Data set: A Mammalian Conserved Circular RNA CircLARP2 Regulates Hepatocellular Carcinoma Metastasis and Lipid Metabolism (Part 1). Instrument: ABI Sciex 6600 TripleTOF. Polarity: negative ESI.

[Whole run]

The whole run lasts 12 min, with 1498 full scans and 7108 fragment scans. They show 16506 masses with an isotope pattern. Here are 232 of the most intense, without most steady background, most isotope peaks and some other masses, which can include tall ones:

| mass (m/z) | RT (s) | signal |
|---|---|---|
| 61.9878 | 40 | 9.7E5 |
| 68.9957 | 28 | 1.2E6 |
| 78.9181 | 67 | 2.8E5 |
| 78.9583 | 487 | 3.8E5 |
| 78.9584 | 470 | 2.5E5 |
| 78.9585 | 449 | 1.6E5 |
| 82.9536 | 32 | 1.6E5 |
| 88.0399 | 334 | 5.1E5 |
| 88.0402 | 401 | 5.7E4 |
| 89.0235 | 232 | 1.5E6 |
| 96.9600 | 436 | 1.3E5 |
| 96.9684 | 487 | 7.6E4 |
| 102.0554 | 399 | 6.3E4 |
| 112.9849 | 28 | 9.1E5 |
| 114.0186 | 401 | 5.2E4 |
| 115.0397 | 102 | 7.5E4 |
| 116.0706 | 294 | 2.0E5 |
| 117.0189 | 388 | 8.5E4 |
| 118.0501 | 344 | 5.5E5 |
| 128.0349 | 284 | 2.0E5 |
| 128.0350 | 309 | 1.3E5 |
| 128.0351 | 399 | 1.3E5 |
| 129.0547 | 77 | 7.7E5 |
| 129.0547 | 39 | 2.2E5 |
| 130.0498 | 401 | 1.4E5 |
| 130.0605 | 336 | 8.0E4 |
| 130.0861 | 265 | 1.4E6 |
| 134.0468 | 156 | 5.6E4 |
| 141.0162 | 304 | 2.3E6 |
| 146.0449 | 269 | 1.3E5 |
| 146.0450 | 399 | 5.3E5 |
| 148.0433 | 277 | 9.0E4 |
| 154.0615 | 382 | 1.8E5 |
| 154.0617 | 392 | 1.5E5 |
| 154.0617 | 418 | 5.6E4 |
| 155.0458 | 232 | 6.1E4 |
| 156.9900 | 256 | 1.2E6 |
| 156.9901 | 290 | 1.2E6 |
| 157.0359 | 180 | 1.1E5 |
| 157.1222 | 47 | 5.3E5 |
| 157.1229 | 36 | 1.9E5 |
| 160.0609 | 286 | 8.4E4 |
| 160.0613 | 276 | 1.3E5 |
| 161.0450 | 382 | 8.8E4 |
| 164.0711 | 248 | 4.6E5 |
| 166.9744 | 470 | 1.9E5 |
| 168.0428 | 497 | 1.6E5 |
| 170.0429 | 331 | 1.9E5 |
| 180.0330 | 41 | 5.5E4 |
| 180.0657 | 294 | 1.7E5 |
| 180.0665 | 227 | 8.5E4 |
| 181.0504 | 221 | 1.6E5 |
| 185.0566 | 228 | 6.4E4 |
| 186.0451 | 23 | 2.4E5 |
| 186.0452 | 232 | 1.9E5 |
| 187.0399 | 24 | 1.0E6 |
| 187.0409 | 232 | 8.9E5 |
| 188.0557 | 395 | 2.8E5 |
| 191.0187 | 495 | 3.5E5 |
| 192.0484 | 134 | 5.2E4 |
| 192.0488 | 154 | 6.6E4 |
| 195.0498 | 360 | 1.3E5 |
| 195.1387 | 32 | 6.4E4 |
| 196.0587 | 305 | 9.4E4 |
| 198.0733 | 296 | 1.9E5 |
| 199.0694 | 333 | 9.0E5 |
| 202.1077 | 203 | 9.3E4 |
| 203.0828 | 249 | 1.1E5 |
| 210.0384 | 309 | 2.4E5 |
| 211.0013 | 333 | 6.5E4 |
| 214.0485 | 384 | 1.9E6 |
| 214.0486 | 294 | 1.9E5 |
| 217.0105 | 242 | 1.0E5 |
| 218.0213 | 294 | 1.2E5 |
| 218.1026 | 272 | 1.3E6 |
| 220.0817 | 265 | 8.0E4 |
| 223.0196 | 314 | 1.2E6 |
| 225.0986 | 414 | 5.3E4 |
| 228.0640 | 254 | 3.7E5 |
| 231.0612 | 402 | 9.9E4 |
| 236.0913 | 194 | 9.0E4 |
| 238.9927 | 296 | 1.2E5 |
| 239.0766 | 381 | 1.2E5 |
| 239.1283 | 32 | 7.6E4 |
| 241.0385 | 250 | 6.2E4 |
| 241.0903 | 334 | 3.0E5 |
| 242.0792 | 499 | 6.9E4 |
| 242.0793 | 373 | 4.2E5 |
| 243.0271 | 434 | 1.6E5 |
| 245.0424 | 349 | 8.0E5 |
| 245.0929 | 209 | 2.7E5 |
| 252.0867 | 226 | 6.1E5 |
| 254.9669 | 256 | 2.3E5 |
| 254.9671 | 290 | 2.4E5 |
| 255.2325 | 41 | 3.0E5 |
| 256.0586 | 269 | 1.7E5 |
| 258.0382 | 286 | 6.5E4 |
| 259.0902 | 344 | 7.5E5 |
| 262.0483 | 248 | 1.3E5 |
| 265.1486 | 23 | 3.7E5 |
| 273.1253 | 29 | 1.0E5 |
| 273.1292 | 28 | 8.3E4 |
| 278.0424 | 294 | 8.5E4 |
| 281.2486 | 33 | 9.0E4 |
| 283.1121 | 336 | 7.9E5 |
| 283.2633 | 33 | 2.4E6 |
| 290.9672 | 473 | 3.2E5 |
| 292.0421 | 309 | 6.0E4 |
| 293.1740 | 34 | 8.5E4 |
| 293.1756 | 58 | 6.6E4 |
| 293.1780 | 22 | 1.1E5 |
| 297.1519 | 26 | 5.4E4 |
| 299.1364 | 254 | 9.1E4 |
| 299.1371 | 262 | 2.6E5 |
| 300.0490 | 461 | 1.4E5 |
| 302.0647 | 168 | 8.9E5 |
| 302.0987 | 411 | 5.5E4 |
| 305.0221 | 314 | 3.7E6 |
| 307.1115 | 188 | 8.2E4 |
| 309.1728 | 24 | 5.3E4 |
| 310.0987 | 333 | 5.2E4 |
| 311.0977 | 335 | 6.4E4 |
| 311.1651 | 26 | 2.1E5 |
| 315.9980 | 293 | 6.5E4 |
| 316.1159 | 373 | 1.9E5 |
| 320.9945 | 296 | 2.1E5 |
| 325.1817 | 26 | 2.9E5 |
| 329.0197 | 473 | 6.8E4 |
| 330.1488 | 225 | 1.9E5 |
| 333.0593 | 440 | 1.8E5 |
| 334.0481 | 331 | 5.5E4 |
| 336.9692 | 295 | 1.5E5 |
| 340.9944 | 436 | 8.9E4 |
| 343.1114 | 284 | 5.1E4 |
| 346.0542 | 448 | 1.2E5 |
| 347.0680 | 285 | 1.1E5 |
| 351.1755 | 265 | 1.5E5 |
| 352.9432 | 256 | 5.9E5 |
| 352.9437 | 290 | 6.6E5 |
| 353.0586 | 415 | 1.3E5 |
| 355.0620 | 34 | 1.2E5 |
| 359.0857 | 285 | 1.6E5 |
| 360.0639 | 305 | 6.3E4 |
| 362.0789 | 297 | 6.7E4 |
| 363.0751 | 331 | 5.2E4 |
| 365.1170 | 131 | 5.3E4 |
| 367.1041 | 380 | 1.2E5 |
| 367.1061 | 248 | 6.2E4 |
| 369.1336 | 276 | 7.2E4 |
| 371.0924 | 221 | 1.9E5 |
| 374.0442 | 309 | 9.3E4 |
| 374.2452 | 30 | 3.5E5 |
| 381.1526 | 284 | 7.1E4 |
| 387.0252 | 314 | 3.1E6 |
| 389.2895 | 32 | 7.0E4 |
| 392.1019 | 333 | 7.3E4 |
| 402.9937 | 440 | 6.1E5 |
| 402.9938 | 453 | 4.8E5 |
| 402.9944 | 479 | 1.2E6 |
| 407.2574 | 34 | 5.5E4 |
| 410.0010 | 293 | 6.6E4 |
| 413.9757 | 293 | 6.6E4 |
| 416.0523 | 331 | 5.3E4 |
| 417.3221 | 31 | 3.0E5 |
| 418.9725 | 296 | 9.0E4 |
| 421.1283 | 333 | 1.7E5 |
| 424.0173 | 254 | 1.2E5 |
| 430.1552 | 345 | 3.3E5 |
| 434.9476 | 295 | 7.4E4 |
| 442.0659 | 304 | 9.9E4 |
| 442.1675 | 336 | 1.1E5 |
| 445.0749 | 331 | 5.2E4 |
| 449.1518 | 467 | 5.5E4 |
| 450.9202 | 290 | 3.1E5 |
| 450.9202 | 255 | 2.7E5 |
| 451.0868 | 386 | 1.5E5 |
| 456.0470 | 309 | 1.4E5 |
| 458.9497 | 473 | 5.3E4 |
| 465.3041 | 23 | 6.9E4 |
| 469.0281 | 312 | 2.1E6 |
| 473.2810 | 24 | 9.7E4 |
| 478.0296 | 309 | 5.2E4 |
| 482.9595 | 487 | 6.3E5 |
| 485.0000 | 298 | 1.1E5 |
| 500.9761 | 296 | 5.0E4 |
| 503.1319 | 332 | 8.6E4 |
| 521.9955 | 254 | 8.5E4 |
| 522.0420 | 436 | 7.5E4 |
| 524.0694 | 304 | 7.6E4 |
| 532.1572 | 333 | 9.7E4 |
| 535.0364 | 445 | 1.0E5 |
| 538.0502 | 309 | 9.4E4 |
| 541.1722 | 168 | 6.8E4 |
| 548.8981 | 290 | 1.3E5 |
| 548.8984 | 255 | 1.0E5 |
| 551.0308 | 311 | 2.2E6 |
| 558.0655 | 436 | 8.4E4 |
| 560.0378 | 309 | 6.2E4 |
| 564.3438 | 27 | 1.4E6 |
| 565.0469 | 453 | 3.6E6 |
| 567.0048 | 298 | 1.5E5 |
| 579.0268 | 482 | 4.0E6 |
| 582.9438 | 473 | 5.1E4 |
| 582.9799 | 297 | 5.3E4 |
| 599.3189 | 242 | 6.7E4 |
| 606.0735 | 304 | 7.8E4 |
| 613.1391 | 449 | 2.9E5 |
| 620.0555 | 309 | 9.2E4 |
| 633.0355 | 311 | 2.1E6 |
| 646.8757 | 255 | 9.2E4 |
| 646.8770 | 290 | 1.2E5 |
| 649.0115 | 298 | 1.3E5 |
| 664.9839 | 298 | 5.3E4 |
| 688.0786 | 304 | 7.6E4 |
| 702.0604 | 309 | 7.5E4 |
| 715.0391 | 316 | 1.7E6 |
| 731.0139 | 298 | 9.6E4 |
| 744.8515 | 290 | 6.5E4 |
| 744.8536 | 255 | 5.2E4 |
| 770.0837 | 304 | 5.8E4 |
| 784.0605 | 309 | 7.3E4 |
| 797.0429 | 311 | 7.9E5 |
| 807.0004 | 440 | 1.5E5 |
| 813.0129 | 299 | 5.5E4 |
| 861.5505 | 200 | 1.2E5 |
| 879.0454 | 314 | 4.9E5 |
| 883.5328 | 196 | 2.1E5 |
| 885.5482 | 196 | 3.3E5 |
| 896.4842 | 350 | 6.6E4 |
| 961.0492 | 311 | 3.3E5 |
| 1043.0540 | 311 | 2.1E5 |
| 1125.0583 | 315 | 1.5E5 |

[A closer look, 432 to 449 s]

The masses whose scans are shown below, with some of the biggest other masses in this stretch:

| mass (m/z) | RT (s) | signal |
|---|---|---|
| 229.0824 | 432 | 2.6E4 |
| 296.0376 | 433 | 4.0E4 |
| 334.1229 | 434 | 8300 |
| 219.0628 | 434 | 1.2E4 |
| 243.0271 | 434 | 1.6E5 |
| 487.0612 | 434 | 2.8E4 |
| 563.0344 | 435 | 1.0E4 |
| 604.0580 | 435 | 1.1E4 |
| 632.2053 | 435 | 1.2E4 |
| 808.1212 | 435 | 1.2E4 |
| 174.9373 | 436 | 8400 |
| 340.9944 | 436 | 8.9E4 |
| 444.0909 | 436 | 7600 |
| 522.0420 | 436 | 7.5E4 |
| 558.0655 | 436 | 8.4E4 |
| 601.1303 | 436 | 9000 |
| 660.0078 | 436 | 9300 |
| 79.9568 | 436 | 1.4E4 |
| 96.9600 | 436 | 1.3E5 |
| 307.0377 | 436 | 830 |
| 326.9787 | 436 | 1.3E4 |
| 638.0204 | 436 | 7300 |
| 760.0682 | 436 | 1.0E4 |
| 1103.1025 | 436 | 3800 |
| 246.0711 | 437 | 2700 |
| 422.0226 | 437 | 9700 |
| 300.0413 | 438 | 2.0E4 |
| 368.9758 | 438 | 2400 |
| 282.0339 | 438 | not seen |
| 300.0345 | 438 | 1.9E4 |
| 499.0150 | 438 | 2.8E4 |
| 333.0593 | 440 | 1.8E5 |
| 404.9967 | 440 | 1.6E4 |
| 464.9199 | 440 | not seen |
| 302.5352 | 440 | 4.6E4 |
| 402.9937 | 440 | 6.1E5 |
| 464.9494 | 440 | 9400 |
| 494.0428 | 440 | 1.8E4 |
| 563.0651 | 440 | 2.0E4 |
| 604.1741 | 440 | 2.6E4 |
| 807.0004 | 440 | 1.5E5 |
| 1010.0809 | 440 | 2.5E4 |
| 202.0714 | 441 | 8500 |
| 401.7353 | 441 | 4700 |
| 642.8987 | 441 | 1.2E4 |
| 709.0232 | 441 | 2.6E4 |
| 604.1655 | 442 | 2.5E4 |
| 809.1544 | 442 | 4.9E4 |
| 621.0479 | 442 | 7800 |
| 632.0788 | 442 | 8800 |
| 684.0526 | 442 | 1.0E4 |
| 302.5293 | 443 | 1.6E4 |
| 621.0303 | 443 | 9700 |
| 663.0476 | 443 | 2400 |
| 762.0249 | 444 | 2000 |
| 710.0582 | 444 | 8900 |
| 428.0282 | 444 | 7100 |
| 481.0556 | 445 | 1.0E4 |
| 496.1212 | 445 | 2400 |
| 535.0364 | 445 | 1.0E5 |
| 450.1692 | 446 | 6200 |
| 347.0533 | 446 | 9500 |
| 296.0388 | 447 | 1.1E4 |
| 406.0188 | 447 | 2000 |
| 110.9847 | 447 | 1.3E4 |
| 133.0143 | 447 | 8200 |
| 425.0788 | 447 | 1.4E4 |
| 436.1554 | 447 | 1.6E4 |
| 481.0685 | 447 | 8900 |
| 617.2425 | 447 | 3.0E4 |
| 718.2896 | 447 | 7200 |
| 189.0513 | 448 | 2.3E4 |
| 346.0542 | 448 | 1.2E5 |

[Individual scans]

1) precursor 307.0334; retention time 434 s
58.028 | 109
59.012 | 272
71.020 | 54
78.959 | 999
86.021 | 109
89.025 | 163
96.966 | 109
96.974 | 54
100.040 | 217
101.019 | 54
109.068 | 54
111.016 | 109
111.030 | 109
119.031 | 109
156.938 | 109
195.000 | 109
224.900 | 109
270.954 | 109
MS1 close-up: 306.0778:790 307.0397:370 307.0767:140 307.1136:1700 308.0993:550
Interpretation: Likely formula C9H13N2O8P ([M-H]-, ion C9H12N2O8P-). Estimated probability 0.92.
Ranked candidates for C9H13N2O8P [M-H]-:
Deoxyuridine-monophosphate, O=c1nc(O)ccn1C1CC(O)C(COP(=O)(O)O)O1: 0.13
none of these: 0.87
Assigned peaks:
78.959 O3P-
89.025 C3H5O3-
100.040 C4H6NO2-
111.030 C2H7O5-

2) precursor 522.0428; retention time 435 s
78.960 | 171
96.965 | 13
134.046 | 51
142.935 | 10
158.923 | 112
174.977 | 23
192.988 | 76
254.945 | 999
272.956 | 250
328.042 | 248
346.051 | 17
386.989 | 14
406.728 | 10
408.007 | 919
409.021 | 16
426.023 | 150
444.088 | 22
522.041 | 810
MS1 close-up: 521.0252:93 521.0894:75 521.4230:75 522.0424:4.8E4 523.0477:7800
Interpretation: Likely formula C15H19N5O12P2 ([M-H]-, ion C15H18N5O12P2-). Estimated probability 0.99. Class: Purine nucleotides.
Ranked candidates for C15H19N5O12P2 [M-H]-:
Nc1ncnc2c1ncn2C1OC(COP(=O)(O)OP(=O)(O)OCC2C=CC(=O)O2)C(O)C1O (in silico): 0.16
none of these: 0.84
Assigned peaks:
78.960 O3P-
426.023 C10H14N5O10P2-
522.041 C15H18N5O12P2- (precursor)

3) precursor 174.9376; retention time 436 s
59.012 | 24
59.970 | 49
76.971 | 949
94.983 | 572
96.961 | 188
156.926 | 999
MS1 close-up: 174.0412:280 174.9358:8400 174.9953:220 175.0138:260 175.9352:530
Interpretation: Likely inorganic or metal-containing ion. Estimated probability 0.80.

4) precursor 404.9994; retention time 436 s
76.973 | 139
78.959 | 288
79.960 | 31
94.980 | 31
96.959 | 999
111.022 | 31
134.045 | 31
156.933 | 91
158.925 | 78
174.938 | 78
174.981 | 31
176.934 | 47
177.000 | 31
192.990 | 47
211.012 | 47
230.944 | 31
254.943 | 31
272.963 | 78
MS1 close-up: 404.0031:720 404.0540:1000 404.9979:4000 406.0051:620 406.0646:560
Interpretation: Likely inorganic or metal-containing ion. Estimated probability 0.80.

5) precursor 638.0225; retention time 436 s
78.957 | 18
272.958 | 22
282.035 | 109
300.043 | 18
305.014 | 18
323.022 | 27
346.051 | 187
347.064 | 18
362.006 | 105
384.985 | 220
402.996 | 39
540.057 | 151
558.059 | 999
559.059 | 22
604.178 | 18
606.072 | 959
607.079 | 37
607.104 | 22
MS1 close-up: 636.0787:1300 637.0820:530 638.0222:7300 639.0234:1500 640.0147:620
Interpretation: Ion formula probably C15H22N5O17P2S-. This scan alone may not settle the call.

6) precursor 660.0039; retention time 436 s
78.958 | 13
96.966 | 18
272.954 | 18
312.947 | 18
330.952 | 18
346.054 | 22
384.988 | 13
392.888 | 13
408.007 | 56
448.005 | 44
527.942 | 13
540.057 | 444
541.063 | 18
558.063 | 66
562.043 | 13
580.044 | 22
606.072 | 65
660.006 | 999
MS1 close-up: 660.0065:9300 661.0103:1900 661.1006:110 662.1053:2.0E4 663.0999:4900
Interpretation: Ion formula probably C15H21N5NaO17P2S-. This ion alone may not settle the call.

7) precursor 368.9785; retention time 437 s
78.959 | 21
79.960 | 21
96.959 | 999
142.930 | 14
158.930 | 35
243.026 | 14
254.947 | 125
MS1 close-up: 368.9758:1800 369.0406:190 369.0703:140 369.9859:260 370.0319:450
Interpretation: Likely inorganic or metal-containing ion. Estimated probability 0.80.

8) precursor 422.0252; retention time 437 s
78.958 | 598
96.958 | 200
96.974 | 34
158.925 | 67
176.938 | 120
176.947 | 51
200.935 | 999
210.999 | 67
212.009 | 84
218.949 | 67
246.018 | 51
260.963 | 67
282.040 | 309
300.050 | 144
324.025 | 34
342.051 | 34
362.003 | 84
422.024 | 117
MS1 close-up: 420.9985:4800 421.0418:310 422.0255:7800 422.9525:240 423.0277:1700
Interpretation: Likely formula C10H19NO13P2 ([M-H]-, ion C10H18NO13P2-). Estimated probability 0.85. Class: Organooxygen compounds.
Assigned peaks:
78.958 O3P-
200.935 C2H3O7P2-
212.009 CH12NO7P2-
246.018 C8H9NO6P-
282.040 C8H13NO8P-
300.050 C8H15NO9P-
362.003 C8H14NO11P2-
422.024 C10H18NO13P2- (precursor)

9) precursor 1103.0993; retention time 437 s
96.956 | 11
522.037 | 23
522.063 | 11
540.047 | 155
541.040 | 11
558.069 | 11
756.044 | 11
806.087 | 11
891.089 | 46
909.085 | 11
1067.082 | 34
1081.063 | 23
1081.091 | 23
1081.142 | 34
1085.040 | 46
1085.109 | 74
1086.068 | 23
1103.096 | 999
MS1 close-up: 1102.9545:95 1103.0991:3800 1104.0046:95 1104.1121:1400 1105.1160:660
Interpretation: Neutral losses: NH3 to 1086.068, 2 H2O to 1067.082.

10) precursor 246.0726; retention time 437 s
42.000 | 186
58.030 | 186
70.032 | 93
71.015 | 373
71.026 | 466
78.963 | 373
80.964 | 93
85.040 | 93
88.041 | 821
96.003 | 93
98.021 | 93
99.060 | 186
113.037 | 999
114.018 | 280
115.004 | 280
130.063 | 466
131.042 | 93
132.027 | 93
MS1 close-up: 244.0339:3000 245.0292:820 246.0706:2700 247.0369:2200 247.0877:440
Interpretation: By mass alone: 115.004 C4H3O4-, 88.041 C3H6NO2-, 85.040 C3H5N2O-, 71.026 C2H3N2O-, 71.015 C3H3O2-, 58.030 C2H4NO-.

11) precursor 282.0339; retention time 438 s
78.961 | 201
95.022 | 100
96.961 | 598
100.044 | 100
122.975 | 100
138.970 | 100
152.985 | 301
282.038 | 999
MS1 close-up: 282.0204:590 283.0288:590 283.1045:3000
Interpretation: Likely inorganic or metal-containing ion. Estimated probability 0.65.

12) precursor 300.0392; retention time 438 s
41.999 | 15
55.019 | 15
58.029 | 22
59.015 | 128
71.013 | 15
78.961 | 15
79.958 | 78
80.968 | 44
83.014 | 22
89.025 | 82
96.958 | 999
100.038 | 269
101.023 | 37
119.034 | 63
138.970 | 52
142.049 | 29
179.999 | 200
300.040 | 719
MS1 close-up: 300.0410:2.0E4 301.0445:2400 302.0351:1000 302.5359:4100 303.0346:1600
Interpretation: Likely formula C8H15NO9S ([M-H]-, ion C8H14NO9S-). Much of the strong signal is not assigned to this ion.

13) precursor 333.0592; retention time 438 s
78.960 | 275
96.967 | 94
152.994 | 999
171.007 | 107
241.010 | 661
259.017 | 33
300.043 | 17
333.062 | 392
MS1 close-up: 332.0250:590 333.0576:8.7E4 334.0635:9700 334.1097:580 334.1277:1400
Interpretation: Likely formula C9H19O11P ([M-H]-, ion C9H18O11P-). Estimated probability 1.00. Class: Glycerophospholipids.
Ranked candidates for C9H19O11P [M-H]-:
Glycerylphosphoinositol, O=P(O)(OCC(O)CO)OC1C(O)C(O)C(O)C(O)C1O: 0.49
O=P(O)(OCC(O)CO)OC1OC(CO)C(O)C(O)C1O: 0.07
O=P(O)(OC(CO)CO)OC1C(O)C(O)C(O)C(O)C1O (in silico): 0.03
none of these: 0.41
Assigned peaks:
78.960 O3P-
171.007 C3H8O6P-
241.010 C6H10O8P-
333.062 C9H18O11P- (precursor)

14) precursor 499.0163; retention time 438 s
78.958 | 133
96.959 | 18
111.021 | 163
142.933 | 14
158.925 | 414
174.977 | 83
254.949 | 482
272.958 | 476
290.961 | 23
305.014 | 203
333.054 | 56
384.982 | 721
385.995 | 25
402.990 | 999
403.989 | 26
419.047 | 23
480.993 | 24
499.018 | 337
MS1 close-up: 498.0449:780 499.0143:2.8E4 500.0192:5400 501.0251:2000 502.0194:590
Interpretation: Likely inorganic or metal-containing ion. Estimated probability 0.80.

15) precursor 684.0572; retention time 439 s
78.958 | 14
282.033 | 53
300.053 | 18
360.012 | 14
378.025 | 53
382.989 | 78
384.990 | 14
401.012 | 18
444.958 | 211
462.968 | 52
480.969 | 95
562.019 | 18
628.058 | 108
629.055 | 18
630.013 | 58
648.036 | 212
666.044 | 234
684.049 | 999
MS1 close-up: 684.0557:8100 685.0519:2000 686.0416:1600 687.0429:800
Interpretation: Neutral losses: H2O to 666.044, 2 H2O to 648.036.

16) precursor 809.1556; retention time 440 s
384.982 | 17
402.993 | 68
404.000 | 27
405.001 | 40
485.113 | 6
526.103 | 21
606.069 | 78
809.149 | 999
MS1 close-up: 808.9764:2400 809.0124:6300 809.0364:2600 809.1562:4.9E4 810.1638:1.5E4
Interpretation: Ion formula probably C25H39N4O22P2-. Estimated probability 0.69.
Ranked candidates for C25H40N4O22P2 [M-H]-:
CC(=O)NC1C(OC2C(O)C(CO)OC(OP(=O)(O)OP(=O)(O)OCC3OC(n4ccc(=O)[nH]c4=O)C(O)C3O)C2NC(C)=O)OC(CO)C(O)C1O: 0.24
CC(=O)NC1C(OC2C(CO)OC(OP(=O)(O)OP(=O)(O)OCC3OC(n4ccc(=O)[nH]c4=O)C(O)C3O)C(NC(C)=O)C2O)OC(CO)C(O)C1O: 0.18
none of these: 0.58

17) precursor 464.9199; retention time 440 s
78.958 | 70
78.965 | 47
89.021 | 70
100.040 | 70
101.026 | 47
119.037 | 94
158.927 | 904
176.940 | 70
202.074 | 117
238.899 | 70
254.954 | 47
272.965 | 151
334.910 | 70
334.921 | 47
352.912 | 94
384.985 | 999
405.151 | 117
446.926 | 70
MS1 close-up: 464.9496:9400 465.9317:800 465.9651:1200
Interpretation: Likely inorganic or metal-containing ion. Estimated probability 0.65.

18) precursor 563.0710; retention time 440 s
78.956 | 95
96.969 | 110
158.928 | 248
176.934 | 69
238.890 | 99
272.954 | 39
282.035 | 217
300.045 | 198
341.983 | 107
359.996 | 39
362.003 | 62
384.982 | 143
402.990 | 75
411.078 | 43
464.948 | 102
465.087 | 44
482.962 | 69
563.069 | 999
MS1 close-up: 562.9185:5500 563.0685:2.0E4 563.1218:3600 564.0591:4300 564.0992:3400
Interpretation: Likely formula C16H26N2O16P2 ([M-H]-, ion C16H25N2O16P2-).

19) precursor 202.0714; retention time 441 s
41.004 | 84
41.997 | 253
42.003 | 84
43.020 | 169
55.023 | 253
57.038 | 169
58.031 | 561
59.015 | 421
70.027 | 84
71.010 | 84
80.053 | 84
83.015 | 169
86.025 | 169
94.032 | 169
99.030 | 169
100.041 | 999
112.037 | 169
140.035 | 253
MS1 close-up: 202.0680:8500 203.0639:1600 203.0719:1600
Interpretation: Composition C8H12NO5-; not identified further. Estimated probability 0.93.
Ranked candidates for C8H13NO5 [M-H]-:
CC(=O)NC1C2OCC(O2)C(O)C1O: 0.13
2-Acetamidoglucal, CC(=O)NC1=COC(CO)C(O)C1O: 0.11
CC(=O)NC1C(O)C2COC(O2)C1O: 0.07
CC(=O)NC1C2COC(O2)C(O)C1O: 0.04
CC(=O)NC1C(O)OC2C(O)COC12 (in silico): 0.03
none of these: 0.62
Assigned peaks:
41.004 C2HO-
43.020 C2H3O-
58.031 C2H4NO-
59.015 C2H3O2-
83.015 C4H3O2-
86.025 C3H4NO2-
100.041 C4H6NO2-
140.035 C6H6NO3-

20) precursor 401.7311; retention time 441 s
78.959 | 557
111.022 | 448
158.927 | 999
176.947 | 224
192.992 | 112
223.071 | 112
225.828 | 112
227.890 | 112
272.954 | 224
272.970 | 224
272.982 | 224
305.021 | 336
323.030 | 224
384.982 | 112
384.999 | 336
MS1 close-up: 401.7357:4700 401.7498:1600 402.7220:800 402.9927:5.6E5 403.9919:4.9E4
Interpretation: Likely inorganic or metal-containing ion. Estimated probability 0.80.

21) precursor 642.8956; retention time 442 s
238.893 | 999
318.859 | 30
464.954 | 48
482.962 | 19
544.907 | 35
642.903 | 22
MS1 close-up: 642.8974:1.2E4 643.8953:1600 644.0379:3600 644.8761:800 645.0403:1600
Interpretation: Likely inorganic or metal-containing ion. Estimated probability 0.80.

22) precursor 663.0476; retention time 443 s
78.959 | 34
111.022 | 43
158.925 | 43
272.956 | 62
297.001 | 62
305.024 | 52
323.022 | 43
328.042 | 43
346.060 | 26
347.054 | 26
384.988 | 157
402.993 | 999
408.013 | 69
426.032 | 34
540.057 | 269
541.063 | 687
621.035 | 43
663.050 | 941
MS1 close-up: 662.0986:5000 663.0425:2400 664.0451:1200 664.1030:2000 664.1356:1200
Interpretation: Tentative formulas, best first: C20H24O23P-, score 0.23.

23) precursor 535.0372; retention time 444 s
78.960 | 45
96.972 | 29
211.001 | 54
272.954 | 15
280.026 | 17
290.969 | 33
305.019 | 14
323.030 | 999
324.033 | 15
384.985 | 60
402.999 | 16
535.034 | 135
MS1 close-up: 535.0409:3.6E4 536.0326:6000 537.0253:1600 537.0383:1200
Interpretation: Likely formula C14H22N2O16P2 ([M-H]-, ion C14H21N2O16P2-). Estimated probability 1.00. Class: Pyrimidine nucleotides.
Assigned peaks:
78.960 O3P-
384.985 C9H11N2O11P2-
535.034 C14H21N2O16P2- (precursor)

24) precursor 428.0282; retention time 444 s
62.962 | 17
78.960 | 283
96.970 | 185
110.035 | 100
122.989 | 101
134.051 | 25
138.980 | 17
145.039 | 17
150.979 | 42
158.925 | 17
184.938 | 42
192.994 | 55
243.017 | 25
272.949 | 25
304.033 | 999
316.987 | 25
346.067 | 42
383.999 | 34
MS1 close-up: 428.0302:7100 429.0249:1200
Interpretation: Likely formula C11H17N3O11P2 ([M-H]-, ion C11H16N3O11P2-). Estimated probability 0.94.
Ranked candidates for C11H17N3O11P2 [M-H]-:
C=COP(=O)(O)OP(=O)(O)OCC1OC(n2ccc(N)nc2=O)C(O)C1O (in silico): 0.22
none of these: 0.78
Assigned peaks:
78.960 O3P-
96.970 H2O4P-
110.035 C4H4N3O-
150.979 C3H4O5P-
192.994 C4H7N2O3P2-

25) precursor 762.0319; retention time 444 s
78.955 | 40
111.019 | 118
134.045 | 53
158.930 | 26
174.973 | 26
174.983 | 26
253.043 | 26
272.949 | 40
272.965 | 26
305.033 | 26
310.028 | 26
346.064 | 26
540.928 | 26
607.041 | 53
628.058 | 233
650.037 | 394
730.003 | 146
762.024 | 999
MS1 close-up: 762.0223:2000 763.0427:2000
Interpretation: Neutral losses: CH4O to 730.003. By mass alone: 111.019 C4H3N2O2-.

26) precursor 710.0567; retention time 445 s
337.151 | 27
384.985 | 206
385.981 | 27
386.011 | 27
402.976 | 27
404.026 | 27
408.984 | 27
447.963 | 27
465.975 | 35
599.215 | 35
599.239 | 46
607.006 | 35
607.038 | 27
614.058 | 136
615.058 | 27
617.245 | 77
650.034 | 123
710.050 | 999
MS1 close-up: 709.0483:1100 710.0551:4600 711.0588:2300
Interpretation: Neutral losses: C2H4O2 to 650.034. Tentative formulas, best first: C24H24NO22S-, score 0.09.

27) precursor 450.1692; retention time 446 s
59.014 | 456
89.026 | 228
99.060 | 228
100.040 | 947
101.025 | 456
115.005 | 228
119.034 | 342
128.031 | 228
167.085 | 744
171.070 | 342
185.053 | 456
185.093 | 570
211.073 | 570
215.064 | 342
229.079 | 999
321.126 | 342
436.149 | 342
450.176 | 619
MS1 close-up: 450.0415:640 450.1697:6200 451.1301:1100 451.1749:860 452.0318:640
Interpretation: Likely formula C17H29N3O11 ([M-H]-, ion C17H28N3O11-). Estimated probability 0.89.
Ranked candidates for C17H29N3O11 [M-H]-:
CC(=O)NC1C(OC(C)C(N)C(=O)NC(CCC(=O)O)C(=O)O)OC(CO)C(O)C1O (in silico): 0.12
none of these: 0.88
Assigned peaks:
59.014 C2H3O2-
100.040 C4H6NO2-
101.025 C4H5O3-
115.005 C4H3O4-
119.034 C4H7O4-
167.085 C13H11-
185.093 C8H13N2O3-
211.073 C9H11N2O4-
450.176 C17H28N3O11- (precursor)

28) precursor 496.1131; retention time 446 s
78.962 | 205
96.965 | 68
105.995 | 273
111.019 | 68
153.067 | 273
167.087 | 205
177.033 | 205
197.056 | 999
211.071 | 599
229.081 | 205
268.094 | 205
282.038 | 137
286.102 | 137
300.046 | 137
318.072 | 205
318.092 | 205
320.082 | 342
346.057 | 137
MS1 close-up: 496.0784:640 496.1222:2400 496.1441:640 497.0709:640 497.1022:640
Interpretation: Neutral losses: C6H8O6 to 320.082. By mass alone: 111.019 C4H3N2O2-.

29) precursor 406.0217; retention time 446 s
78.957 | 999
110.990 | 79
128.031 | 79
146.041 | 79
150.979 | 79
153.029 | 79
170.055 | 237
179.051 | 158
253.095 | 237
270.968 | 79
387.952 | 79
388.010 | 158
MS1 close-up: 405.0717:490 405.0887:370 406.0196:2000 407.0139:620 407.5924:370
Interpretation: Level 4: C14H9FN7O3S2-.
Assigned peaks:
146.041 C9H5FN-
388.010 C14H7FN7O2S2-

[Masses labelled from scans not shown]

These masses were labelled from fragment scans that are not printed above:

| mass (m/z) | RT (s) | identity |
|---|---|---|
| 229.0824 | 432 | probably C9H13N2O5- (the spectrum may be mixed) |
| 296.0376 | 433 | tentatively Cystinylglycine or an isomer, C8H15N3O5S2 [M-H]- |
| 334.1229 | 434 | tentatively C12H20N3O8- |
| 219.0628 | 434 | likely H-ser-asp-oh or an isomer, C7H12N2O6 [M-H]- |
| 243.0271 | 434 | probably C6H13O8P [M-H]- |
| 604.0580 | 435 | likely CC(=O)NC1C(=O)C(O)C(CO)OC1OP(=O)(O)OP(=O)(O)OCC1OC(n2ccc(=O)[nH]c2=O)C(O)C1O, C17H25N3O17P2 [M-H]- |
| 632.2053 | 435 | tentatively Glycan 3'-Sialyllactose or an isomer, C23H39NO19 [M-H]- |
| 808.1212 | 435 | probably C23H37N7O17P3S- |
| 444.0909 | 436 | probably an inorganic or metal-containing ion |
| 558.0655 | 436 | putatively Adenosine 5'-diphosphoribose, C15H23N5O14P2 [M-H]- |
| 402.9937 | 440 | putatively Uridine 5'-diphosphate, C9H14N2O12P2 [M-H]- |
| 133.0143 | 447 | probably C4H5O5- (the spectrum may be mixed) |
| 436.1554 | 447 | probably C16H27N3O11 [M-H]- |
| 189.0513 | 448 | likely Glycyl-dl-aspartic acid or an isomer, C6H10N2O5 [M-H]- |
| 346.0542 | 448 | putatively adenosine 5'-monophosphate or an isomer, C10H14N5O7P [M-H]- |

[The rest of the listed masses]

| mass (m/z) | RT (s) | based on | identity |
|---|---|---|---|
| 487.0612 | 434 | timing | probably [2M-H]- of the molecule that gives 243.0271 (C6H13O8P) |
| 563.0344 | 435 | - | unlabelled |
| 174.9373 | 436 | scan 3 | probably an inorganic or metal-containing ion |
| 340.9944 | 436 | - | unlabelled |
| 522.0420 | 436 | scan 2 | probably C15H19N5O12P2 [M-H]- |
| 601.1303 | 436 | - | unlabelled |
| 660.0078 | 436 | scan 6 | tentatively C15H21N5NaO17P2S- |
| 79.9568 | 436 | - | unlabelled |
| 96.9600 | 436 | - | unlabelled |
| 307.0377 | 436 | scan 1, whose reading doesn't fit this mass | unlabelled |
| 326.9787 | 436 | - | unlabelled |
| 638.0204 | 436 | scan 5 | tentatively C15H22N5O17P2S- |
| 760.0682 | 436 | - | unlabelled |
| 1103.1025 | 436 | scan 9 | unlabelled |
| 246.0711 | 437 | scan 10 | unlabelled |
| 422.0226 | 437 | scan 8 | probably C10H19NO13P2 [M-H]- |
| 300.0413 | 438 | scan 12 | probably C8H15NO9S [M-H]- (the spectrum may be mixed) |
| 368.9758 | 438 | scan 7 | probably an inorganic or metal-containing ion |
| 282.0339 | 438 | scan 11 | probably an inorganic or metal-containing ion (not in the survey scan, so doubtful) |
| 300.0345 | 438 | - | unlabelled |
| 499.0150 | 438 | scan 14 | probably an inorganic or metal-containing ion |
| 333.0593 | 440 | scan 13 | probably C9H19O11P [M-H]- |
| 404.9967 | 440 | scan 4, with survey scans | probably an isotope peak of 402.9937 |
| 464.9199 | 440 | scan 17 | probably an inorganic or metal-containing ion (not in the survey scan, so doubtful) |
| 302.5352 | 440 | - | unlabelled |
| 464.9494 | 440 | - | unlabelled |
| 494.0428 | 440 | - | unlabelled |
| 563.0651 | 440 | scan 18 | probably C16H26N2O16P2 [M-H]- |
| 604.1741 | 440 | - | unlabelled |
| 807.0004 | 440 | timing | probably [2M-H]- of the molecule that gives 402.9937 (putatively Uridine 5'-diphosphate) |
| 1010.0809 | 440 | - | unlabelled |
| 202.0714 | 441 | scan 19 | C8H12NO5- |
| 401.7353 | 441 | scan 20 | probably an inorganic or metal-containing ion |
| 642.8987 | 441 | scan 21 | probably an inorganic or metal-containing ion |
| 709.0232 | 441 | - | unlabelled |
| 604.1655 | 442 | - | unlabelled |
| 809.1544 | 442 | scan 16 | tentatively C25H39N4O22P2- |
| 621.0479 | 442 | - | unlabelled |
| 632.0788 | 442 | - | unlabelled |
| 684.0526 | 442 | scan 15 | unlabelled |
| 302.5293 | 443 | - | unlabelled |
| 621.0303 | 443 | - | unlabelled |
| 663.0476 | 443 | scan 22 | unlabelled |
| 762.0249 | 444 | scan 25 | unlabelled |
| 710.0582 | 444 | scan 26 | unlabelled |
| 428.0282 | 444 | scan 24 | probably C11H17N3O11P2 [M-H]- |
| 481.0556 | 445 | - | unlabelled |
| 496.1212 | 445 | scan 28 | unlabelled |
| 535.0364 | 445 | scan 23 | probably C14H22N2O16P2 [M-H]- |
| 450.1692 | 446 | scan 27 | probably C17H29N3O11 [M-H]- |
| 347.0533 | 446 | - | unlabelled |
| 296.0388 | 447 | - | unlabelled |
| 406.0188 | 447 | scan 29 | C14H9FN7O3S2- |
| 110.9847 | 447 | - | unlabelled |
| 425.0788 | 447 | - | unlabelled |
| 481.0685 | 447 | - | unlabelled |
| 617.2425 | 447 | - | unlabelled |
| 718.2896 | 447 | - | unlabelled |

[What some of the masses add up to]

- At 434 s, 2 masses probably come from one molecule, C6H13O8P: 243.0271 [M-H]- and 487.0612 [2M-H]-.
- At 440 s, 2 masses probably come from one molecule, putatively Uridine 5'-diphosphate (C9H14N2O12P2): 402.9937 [M-H]- and 807.0004 [2M-H]-.